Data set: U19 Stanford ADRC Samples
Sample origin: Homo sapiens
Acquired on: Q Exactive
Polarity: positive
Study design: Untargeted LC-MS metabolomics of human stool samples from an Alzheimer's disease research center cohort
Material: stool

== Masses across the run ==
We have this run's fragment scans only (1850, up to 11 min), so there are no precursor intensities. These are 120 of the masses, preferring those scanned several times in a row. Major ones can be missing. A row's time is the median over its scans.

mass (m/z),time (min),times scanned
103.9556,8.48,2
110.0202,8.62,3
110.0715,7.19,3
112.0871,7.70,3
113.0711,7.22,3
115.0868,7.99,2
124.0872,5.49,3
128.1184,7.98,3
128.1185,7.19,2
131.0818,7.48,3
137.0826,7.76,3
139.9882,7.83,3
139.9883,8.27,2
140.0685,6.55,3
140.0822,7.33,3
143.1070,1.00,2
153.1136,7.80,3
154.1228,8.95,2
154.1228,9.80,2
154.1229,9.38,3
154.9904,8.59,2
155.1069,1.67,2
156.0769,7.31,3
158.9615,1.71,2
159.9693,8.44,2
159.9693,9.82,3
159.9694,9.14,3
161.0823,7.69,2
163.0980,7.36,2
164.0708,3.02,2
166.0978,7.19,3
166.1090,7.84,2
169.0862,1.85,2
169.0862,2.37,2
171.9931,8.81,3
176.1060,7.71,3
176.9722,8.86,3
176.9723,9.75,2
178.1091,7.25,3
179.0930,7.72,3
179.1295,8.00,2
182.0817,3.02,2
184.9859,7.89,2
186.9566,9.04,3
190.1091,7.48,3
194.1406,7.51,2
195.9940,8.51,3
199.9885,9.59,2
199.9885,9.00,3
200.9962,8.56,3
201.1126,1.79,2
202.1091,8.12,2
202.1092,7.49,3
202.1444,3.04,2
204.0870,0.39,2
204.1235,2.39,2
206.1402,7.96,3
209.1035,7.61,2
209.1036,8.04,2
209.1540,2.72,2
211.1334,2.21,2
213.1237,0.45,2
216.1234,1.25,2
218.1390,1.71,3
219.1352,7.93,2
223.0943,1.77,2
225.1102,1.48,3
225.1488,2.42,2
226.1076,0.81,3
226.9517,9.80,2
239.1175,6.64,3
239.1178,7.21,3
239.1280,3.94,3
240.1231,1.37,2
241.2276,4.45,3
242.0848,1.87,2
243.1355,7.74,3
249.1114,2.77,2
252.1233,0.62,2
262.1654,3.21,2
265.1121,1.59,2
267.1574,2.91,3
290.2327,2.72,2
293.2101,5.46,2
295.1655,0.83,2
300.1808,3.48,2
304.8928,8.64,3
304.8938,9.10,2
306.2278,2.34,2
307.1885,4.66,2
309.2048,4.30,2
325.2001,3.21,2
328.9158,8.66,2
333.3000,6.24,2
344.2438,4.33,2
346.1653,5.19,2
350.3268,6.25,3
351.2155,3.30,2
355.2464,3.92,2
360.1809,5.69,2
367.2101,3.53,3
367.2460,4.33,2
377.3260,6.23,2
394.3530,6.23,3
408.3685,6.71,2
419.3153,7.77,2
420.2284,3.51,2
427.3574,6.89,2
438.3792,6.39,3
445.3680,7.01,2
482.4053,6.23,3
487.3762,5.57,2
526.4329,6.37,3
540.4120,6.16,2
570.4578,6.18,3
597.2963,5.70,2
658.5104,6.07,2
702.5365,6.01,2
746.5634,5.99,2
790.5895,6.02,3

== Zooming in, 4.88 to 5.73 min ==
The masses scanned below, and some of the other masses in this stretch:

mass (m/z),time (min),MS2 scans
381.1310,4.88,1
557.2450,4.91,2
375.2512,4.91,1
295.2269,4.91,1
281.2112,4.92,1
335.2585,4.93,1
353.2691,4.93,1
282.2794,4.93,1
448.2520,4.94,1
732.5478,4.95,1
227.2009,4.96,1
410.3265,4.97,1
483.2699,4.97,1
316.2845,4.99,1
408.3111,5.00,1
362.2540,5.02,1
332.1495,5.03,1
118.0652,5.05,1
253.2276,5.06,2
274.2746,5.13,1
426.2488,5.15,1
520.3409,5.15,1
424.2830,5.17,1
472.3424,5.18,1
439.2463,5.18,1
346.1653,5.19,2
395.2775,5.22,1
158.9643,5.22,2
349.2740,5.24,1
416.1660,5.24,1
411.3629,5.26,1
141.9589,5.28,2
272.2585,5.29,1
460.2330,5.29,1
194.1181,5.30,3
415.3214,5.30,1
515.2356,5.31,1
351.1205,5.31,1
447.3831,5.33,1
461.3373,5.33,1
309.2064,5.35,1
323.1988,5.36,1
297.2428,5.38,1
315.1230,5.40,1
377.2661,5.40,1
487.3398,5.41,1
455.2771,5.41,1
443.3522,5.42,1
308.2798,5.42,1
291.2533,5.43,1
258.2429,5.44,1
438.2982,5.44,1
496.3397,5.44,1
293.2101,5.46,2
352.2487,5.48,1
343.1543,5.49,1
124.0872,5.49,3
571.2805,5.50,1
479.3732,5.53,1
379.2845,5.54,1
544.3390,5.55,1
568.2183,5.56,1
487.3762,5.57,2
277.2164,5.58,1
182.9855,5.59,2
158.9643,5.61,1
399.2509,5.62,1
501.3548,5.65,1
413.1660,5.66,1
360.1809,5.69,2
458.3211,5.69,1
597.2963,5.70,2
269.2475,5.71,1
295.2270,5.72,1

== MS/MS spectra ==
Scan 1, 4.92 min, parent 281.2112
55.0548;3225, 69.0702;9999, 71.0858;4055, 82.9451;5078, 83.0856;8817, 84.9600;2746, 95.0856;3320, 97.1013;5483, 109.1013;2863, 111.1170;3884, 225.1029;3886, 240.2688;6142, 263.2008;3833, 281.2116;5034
Assigned ions: 83.0856 C6H11+, 69.0702 C5H9+. Composition C17H29O3+; not identified further. Confidence 1.00.

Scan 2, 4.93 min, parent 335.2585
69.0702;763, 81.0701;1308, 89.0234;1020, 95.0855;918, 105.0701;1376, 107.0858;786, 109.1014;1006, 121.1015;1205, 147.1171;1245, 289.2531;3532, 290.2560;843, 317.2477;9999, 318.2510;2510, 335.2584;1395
Assigned product ions: 317.2477 C21H33O2+, 289.2531 C20H33O+, 105.0701 C8H9+, 81.0701 C6H9+. Composition C21H35O3+; not identified further. Confidence 0.99.

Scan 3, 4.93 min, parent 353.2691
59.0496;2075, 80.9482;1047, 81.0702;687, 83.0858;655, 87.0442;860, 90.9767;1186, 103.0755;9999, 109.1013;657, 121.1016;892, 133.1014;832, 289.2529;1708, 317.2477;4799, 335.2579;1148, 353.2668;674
Peaks explained: 335.2579 C21H35O3+, 317.2477 C21H33O2+, 289.2529 C20H33O+, 121.1016 C9H13+, 103.0755 C5H11O2+, 59.0496 C3H7O+. C21H37O4+; most likely C21H36O4 as [M+H]+. No structure assigned. Confidence 0.82.

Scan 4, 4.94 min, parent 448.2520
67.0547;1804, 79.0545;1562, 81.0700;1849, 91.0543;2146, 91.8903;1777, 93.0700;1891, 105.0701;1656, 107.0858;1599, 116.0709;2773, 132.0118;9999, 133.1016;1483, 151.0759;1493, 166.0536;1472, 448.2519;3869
Candidate ion formulas, none certain: C25H38NO4S+ 0.90. Top candidate: [M+H]+ of C25H37NO4S. If C25H38NO4S+: assigned ions: 132.0118 C4H6NO2S+, 116.0709 C5H10NO2+, 93.0700 C7H9+, 91.0543 C7H7+, 81.0700 C6H9+, 67.0547 C5H7+. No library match.

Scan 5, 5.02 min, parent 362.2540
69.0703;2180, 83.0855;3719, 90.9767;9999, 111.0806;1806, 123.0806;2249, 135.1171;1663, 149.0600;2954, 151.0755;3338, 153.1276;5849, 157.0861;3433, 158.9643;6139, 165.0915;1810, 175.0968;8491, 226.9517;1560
Fragments: 175.0968 C8H15O4+, 153.1276 C10H17O+, 83.0855 C6H11+. C18H36NO6+; most likely C18H32O6 as [M+NH4]+. No structure assigned. Confidence 0.92.

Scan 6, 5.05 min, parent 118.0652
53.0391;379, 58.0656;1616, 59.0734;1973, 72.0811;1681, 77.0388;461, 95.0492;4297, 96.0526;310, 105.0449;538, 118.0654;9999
Assigned product ions: 77.0388 C6H5+, 53.0391 C4H5+. Composition C8H8N+; not identified further.

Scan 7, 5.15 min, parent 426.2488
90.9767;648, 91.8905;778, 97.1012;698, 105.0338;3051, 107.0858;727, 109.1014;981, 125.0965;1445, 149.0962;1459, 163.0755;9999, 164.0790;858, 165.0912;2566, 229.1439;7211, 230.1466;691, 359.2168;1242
Fragment formulas: 229.1439 C12H21O4+, 165.0912 C10H13O2+, 163.0755 C10H11O2+, 149.0962 C10H13O+, 125.0965 C8H13O+, 105.0338 C7H5O+. C22H36NO7+; most likely C22H32O7 as [M+NH4]+. No structure assigned. Confidence 0.85.

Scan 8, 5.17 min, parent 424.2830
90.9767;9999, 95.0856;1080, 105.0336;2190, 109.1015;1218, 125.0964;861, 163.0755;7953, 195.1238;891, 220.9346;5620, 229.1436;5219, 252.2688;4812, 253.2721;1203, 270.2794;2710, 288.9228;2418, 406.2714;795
By mass alone: 125.0964 C8H13O+, 109.1015 C8H13+, 95.0856 C7H11+. No confident formula. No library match.

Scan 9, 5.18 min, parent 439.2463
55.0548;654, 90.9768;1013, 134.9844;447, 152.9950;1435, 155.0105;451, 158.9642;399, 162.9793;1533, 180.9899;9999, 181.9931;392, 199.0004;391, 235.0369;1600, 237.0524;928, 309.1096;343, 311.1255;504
Assigned product ions: 235.0369 C8H12O6P+, 180.9899 C4H6O6P+. C20H40O8P+; most likely C20H39O8P as [M+H]+. No structure assigned. Confidence 0.79.
Candidates for C20H39O8P [M+H]+, with the chance of each:
CCCCOC(=O)C(CC(=O)OCCCCO)P(=O)(OCCCC)OCCCC (in silico) (12%)
CCCCOC(=O)C(CC(=O)OCC(O)CC)P(=O)(OCCCC)OCCCC (in silico) (3%)
none of these (85%)

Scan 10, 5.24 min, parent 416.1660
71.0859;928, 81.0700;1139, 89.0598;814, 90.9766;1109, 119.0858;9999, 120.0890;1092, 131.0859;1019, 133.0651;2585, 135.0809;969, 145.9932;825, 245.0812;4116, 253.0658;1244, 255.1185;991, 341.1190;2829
By mass alone: 135.0809 C9H11O+, 131.0859 C10H11+, 119.0858 C9H11+, 81.0700 C6H9+, 71.0859 C5H11+. No confident formula. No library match.

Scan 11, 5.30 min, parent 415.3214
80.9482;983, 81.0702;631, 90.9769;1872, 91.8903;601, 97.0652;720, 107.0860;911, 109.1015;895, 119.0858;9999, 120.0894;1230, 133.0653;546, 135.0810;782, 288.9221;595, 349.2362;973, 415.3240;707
Assigned product ions: 119.0858 C9H11+, 107.0860 C8H11+. C27H43O3+; most likely C27H42O3 as [M+H]+. No structure assigned. Confidence 0.72.
Candidates for C27H46O5 [M+H-2H2O]+, with the chance of each:
CCC1C(O)C2C(CC(O)C3(C)C(C(C)CC(C)C(=O)O)CCC23)C2(C)CCC(O)CC12 (12%)
none of these (88%)

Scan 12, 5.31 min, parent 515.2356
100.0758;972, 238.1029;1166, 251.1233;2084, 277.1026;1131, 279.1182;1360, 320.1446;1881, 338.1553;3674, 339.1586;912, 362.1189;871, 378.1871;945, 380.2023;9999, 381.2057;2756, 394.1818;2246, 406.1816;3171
Fragments: 362.1189 C22H17FNO3+, 251.1233 C18H16F+, 238.1029 C16H13FN+, 100.0758 C5H10NO+. C31H32FN2O4+; most likely C31H31FN2O4 as [M+H]+. No structure assigned. Confidence 0.81.
Candidates for C31H31FN2O4 [M+H]+, with the chance of each:
CC(C)c1c(C(=O)Nc2ccc(O)cc2)c(-c2ccccc2)c(-c2ccc(F)cc2)n1CCCCC(=O)O (in silico) (16%)
none of these (84%)

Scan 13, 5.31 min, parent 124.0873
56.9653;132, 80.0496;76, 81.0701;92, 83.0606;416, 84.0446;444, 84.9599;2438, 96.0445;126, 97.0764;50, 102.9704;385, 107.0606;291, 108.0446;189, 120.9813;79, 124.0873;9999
Precursor loses NH3 to 107.0606. Ion formula probably C6H10N3+. This spectrum alone may not be enough to confirm it.

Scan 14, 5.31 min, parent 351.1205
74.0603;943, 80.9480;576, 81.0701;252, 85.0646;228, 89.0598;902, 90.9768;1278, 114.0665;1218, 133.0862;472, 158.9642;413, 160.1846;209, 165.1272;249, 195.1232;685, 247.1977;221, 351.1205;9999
Composition C19H20NaO5+; not identified further. This ion alone may not settle the call.

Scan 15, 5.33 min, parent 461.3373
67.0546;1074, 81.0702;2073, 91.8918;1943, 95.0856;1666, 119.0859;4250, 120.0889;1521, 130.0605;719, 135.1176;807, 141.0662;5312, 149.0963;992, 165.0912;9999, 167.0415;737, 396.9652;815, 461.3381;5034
Ion formula probably C27H45N2O4+. This scan alone may not settle the call. Confidence 0.89.

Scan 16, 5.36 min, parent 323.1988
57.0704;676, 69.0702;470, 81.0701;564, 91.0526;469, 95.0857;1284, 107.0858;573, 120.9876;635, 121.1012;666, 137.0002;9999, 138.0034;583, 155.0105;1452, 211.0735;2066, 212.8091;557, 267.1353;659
Assigned product ions: 211.0735 C7H16O5P+, 155.0105 C3H8O5P+, 137.0002 C3H6O4P+. Likely butyl 3-dibutoxyphosphorylpropanoate, CCCCOC(=O)CCP(=O)(OCCCC)OCCCC (C15H31O5P, [M+H]+). Confidence 0.70.
Candidates for C15H31O5P [M+H]+, with the chance of each:
butyl 3-dibutoxyphosphorylpropanoate, CCCCOC(=O)CCP(=O)(OCCCC)OCCCC (70%)
none of these (30%)

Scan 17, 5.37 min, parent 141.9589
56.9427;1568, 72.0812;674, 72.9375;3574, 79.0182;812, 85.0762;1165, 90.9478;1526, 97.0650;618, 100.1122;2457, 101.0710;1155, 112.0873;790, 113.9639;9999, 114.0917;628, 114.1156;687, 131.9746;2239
Likely iron adduct ion: FeC3H4NO2+. This scan alone may not settle the call. Confidence 0.95.

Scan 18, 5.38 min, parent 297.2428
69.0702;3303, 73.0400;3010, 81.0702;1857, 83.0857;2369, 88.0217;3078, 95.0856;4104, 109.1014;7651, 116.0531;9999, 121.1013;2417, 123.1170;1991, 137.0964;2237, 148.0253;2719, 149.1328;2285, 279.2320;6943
Precursor loses H2O to 279.2320. Peaks explained: 279.2320 C18H31O2+, 109.1014 C8H13+. Composition C18H33O3+; not identified further. Confidence 0.99.

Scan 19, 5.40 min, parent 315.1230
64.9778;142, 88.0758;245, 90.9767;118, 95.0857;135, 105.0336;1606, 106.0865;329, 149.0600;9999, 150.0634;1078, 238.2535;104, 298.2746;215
Peaks explained: 149.0600 C9H9O2+, 105.0336 C7H5O+. Likely Diethylene glycol dibenzoate, O=C(OCCOCCOC(=O)c1ccccc1)c1ccccc1 (C18H18O5, [M+H]+). Confidence 0.84.
Candidates for C18H18O5 [M+H]+, with the chance of each:
Diethylene glycol dibenzoate, O=C(OCCOCCOC(=O)c1ccccc1)c1ccccc1 (84%)
none of these (16%)

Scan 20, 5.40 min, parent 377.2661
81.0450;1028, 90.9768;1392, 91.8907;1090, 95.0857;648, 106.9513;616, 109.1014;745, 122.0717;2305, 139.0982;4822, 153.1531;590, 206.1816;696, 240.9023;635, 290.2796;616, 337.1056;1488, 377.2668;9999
Ion formula probably C21H38NaO4+. This scan alone may not settle the call.

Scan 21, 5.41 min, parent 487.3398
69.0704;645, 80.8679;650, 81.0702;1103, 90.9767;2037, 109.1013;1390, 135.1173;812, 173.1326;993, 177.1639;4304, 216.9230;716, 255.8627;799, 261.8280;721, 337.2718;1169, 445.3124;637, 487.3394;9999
By mass alone: 173.1326 C13H17+, 135.1173 C10H15+, 109.1013 C8H13+, 81.0702 C6H9+, 69.0704 C5H9+. No confident formula. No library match.

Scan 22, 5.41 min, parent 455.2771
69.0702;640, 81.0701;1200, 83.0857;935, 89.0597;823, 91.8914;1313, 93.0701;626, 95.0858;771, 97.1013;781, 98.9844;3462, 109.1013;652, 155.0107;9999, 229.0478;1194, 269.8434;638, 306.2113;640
Fragments: 229.0478 C6H14O7P+, 155.0107 C3H8O5P+, 98.9844 H4O4P+, 89.0597 C4H9O2+, 83.0857 C6H11+, 81.0701 C6H9+. A weak lead: LPG O-15:1, C21H43O8P, [M+H]+. Confidence 0.51.

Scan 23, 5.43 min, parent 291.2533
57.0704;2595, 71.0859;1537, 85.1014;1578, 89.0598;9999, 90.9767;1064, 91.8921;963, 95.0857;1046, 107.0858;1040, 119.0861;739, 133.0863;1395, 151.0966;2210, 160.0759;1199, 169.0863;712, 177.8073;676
Assigned ions: 151.0966 C6H15O4+, 107.0858 C8H11+, 95.0857 C7H11+, 85.1014 C6H13+, 71.0859 C5H11+, 57.0704 C4H9+. [M+H]+ of C16H34O4; probably 2-[2-(2-decoxyethoxy)ethoxy]ethanol, CCCCCCCCCCOCCOCCOCCO or a near isomer. Confidence 0.71. Likely class: Organooxygen compounds.

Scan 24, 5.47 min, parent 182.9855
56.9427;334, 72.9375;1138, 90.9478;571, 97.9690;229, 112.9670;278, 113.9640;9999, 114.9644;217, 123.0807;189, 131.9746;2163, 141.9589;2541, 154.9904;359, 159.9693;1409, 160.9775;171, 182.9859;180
Likely inorganic or metal-containing ion. Confidence 0.80.

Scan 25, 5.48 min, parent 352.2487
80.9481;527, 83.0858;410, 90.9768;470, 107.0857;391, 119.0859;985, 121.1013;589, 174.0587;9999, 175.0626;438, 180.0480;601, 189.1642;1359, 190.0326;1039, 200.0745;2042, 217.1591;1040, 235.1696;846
Peaks explained: 235.1696 C15H23O2+, 217.1591 C15H21O+, 189.1642 C14H21+, 121.1013 C9H13+, 119.0859 C9H11+, 83.0858 C6H11+. C20H34NO4+; most likely C20H30O4 as [M+NH4]+. No structure assigned. Some main peaks are unassigned, so the spectrum may be mixed.

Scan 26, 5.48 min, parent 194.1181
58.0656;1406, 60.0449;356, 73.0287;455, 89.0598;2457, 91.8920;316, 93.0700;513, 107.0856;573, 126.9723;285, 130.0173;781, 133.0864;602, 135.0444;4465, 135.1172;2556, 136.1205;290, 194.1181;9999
Precursor loses C3H9N to 135.0444. Assigned ions: 135.1172 C10H15+, 135.0444 C8H7O2+, 107.0856 C8H11+, 58.0656 C3H8N+. Ion formula probably C11H16NO2+. Confidence 0.80.

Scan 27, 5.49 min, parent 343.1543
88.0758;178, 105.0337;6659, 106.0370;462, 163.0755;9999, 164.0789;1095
Fragment formulas: 163.0755 C10H11O2+, 105.0337 C7H5O+. Tentatively Di(propylene glycol) dibenzoate, CC(COCC(C)OC(=O)c1ccccc1)OC(=O)c1ccccc1 (C20H22O5, [M+H]+). Confidence 0.61.
Candidates for C20H22O5 [M+H]+, with the chance of each:
Di(propylene glycol) dibenzoate, CC(COCC(C)OC(=O)c1ccccc1)OC(=O)c1ccccc1 (61%)
2-(2-benzoyloxypropoxy)propyl benzoate, CC(COC(=O)c1ccccc1)OCC(C)OC(=O)c1ccccc1 (11%)
3-(3-benzoyloxypropoxy)propyl benzoate, O=C(OCCCOCCCOC(=O)c1ccccc1)c1ccccc1 (10%)
2-(1-benzoyloxypropan-2-yloxy)propyl benzoate, CC(COC(=O)c1ccccc1)OC(C)COC(=O)c1ccccc1 (9%)
none of these (9%)

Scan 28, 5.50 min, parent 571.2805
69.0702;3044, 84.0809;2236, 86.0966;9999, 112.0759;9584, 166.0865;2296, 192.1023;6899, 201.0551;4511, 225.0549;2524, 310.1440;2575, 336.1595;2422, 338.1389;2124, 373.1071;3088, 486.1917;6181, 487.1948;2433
Assigned product ions: 192.1023 C11H14NO2+, 112.0759 C6H10NO+, 86.0966 C5H12N+. C34H39N2O6+; most likely C34H38N2O6 as [M+H]+. No structure assigned. Confidence 0.99.
Candidates for C34H38N2O6 [M+H]+, with the chance of each:
O=C(C1C=CC(c2ccc3c(c2)OCO3)C(C=Cc2ccc3c(c2)OCO3)C1C(=O)N1CCCCC1)N1CCCCC1 (14%)
O=C(C1C=CC(c2ccc3c(c2)OCO3)C(C(=O)N2CCCCC2)C1C=Cc1ccc2c(c1)OCO2)N1CCCCC1 (5%)
O=C(C=CC1C(C(=O)N2CCCCC2)C(C=Cc2ccc3c(c2)OCO3)C1c1ccc2c(c1)OCO2)N1CCCCC1 (3%)
O=C(C=CC1C(C(=O)N2CCCCC2)C=CC(c2ccc3c(c2)OCO3)C1c1ccc2c(c1)OCO2)N1CCCCC1 (3%)
none of these (75%)

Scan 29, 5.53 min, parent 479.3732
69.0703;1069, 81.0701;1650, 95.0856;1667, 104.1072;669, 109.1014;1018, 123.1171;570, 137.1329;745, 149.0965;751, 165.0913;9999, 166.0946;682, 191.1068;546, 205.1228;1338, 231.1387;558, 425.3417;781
Assigned ions: 165.0913 C10H13O2+, 95.0856 C7H11+. [M+H]+ of C29H50O5; a weak lead is Cc1c(C)c2c(c(C)c1O)CCC(C)(CCCC(C)CCCC(C)(O)CCC(O)C(C)(C)O)O2 or something close to it. Confidence 0.51. Likely class: Prenol lipids.
Candidates for C29H50O5 [M+H]+, with the chance of each:
Cc1c(C)c2c(c(C)c1O)CCC(C)(CCCC(C)CCCC(C)(O)CCC(O)C(C)(C)O)O2 (12%)
CCC(O)C(O)CCC(C)(O)CCCC(C)CCCC1(C)CCc2c(C)c(O)c(C)c(C)c2O1 (6%)
Cc1c(C)c2c(c(C)c1O)CCC(C)(CCCC(CO)CCCC(CO)CCCC(C)CO)O2 (4%)
none of these (78%)

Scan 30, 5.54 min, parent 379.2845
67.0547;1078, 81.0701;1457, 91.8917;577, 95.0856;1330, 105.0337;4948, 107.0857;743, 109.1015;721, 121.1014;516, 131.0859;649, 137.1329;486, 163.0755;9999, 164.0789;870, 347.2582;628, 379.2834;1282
Fragment formulas: 163.0755 C10H11O2+, 107.0857 C8H11+, 105.0337 C7H5O+, 95.0856 C7H11+, 81.0701 C6H9+, 67.0547 C5H7+. C23H39O4+; most likely C23H38O4 as [M+H]+. No structure assigned. Confidence 0.70.

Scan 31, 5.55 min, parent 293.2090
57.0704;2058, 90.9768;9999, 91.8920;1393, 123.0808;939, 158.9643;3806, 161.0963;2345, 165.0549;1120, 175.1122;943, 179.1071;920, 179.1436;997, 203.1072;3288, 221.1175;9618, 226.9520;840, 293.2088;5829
Composition C16H30NaO3+; not identified further. This ion alone may not settle the call. Some main peaks are unassigned, so the spectrum may be mixed.

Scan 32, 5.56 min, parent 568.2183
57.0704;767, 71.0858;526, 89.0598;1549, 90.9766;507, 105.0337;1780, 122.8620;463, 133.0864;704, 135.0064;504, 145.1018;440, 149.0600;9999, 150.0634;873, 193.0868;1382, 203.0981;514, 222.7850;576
Assigned ions: 193.0868 C11H13O3+, 149.0600 C9H9O2+, 133.0864 C6H13O3+, 105.0337 C7H5O+, 89.0598 C4H9O2+, 57.0704 C4H9+. C30H34NO10+; most likely C30H30O10 as [M+NH4]+. No structure assigned. Confidence 0.87.
Candidates for C30H30O10 [M+NH4]+, with the chance of each:
O=C(OCCOCCOC(=O)c1ccccc1C(=O)OCCOCCOC(=O)c1ccccc1)c1ccccc1 (in silico) (18%)
none of these (82%)

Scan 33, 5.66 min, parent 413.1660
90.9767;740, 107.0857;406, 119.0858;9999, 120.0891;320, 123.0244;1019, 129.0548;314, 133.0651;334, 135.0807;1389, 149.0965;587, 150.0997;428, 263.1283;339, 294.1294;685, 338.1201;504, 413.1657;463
By mass alone: 149.0965 C10H13O+, 135.0807 C9H11O+, 119.0858 C9H11+. No confident formula. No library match.

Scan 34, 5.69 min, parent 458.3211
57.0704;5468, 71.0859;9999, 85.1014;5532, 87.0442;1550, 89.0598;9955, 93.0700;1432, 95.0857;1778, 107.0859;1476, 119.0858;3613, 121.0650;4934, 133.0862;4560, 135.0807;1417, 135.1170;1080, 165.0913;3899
By mass alone: 121.0650 C8H9O+, 89.0598 C4H9O2+, 85.1014 C6H13+, 71.0859 C5H11+, 57.0704 C4H9+. Often a marker: 89.0598 (polyethylene glycol unit); isomers are possible. No confident formula. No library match.

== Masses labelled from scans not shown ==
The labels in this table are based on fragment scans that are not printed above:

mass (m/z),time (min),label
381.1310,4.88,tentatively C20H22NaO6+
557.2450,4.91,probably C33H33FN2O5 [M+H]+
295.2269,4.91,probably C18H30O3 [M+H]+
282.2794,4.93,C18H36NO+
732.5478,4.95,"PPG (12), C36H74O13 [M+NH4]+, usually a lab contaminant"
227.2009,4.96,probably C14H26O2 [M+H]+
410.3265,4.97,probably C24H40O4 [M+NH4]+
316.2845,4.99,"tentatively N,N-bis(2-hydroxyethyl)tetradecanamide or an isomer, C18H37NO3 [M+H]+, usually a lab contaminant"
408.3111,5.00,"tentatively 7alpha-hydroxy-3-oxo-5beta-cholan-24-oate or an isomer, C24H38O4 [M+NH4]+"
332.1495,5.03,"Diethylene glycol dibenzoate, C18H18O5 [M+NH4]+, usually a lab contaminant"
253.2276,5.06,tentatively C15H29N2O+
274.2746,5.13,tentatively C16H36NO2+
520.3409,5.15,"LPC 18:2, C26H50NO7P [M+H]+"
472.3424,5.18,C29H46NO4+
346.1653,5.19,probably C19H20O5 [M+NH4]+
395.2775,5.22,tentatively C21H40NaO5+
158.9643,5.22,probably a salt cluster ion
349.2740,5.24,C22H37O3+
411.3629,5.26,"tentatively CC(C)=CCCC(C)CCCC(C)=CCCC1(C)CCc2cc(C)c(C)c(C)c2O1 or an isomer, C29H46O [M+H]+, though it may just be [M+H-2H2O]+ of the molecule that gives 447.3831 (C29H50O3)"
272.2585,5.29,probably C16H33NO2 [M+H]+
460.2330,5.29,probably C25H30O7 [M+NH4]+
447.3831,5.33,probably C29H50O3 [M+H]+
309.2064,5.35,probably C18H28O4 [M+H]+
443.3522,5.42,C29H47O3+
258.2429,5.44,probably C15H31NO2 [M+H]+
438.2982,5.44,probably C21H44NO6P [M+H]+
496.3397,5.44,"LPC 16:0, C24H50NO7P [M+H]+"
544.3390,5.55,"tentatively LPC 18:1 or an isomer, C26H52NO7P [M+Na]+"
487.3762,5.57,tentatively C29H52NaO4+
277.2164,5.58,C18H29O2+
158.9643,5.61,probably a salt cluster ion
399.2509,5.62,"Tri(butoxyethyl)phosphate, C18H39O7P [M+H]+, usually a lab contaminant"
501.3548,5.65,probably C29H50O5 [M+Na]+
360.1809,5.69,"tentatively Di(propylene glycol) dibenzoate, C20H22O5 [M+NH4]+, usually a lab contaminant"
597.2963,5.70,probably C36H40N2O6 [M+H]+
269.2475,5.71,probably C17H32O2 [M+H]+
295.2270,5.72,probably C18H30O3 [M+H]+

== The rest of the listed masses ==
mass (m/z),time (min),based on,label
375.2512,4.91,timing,probably [M+Na]+ of the molecule that gives 353.2691 (C21H36O4)
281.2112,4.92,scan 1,C17H29O3+
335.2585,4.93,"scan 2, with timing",probably [M+H-H2O]+ of the molecule that gives 353.2691 (C21H36O4)
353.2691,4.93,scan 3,probably C21H36O4 [M+H]+
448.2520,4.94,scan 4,no label
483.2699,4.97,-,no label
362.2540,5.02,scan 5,probably C18H32O6 [M+NH4]+
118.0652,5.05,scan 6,probably C8H8N+
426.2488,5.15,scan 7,probably C22H32O7 [M+NH4]+
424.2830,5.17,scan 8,no label
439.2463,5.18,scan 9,probably C20H39O8P [M+H]+
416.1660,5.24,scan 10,no label
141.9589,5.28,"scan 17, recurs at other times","probably an iron adduct ion (perhaps background, or a peak's tail)"
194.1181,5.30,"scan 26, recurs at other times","tentatively C11H16NO2+ (perhaps background, or a peak's tail)"
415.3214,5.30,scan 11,probably C27H42O3 [M+H]+
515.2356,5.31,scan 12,probably C31H31FN2O4 [M+H]+
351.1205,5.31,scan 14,probably C19H20NaO5+
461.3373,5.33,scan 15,tentatively C27H45N2O4+
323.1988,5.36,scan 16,"likely butyl 3-dibutoxyphosphorylpropanoate, C15H31O5P [M+H]+, usually a lab contaminant"
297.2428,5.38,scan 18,C18H33O3+
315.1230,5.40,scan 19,"likely Diethylene glycol dibenzoate, C18H18O5 [M+H]+, usually a lab contaminant"
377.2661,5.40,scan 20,tentatively C21H38NaO4+
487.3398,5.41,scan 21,no label
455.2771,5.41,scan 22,"tentatively LPG O-15:1, C21H43O8P [M+H]+"
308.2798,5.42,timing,"probably [M+NH4]+ of the molecule that gives 291.2533 (likely 2-[2-(2-decoxyethoxy)ethoxy]ethanol or an isomer), usually a lab contaminant"
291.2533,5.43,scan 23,"likely 2-[2-(2-decoxyethoxy)ethoxy]ethanol or an isomer, C16H34O4 [M+H]+, usually a lab contaminant"
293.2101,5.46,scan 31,probably C16H30NaO3+ (the spectrum may be mixed)
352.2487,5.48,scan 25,probably C20H30O4 [M+NH4]+ (the spectrum may be mixed)
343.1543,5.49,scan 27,"tentatively Di(propylene glycol) dibenzoate, C20H22O5 [M+H]+, usually a lab contaminant"
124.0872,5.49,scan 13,tentatively C6H10N3+
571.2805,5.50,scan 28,probably C34H38N2O6 [M+H]+
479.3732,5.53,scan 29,"tentatively Cc1c(C)c2c(c(C)c1O)CCC(C)(CCCC(C)CCCC(C)(O)CCC(O)C(C)(C)O)O2 or an isomer, C29H50O5 [M+H]+"
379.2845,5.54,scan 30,probably C23H38O4 [M+H]+
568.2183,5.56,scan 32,probably C30H30O10 [M+NH4]+
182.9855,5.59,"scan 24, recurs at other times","probably an inorganic or metal-containing ion (perhaps background, or a peak's tail)"
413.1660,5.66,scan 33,no label
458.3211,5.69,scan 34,no label

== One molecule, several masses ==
- At 4.93 min, 3 masses probably come from one molecule, C21H36O4: 353.2691 [M+H]+, 375.2512 [M+Na]+ and 335.2585 [M+H-H2O]+.
- At 5.43 min, 2 masses probably come from one molecule, likely 2-[2-(2-decoxyethoxy)ethoxy]ethanol or an isomer (C16H34O4), usually a lab contaminant: 291.2533 [M+H]+ and 308.2798 [M+NH4]+.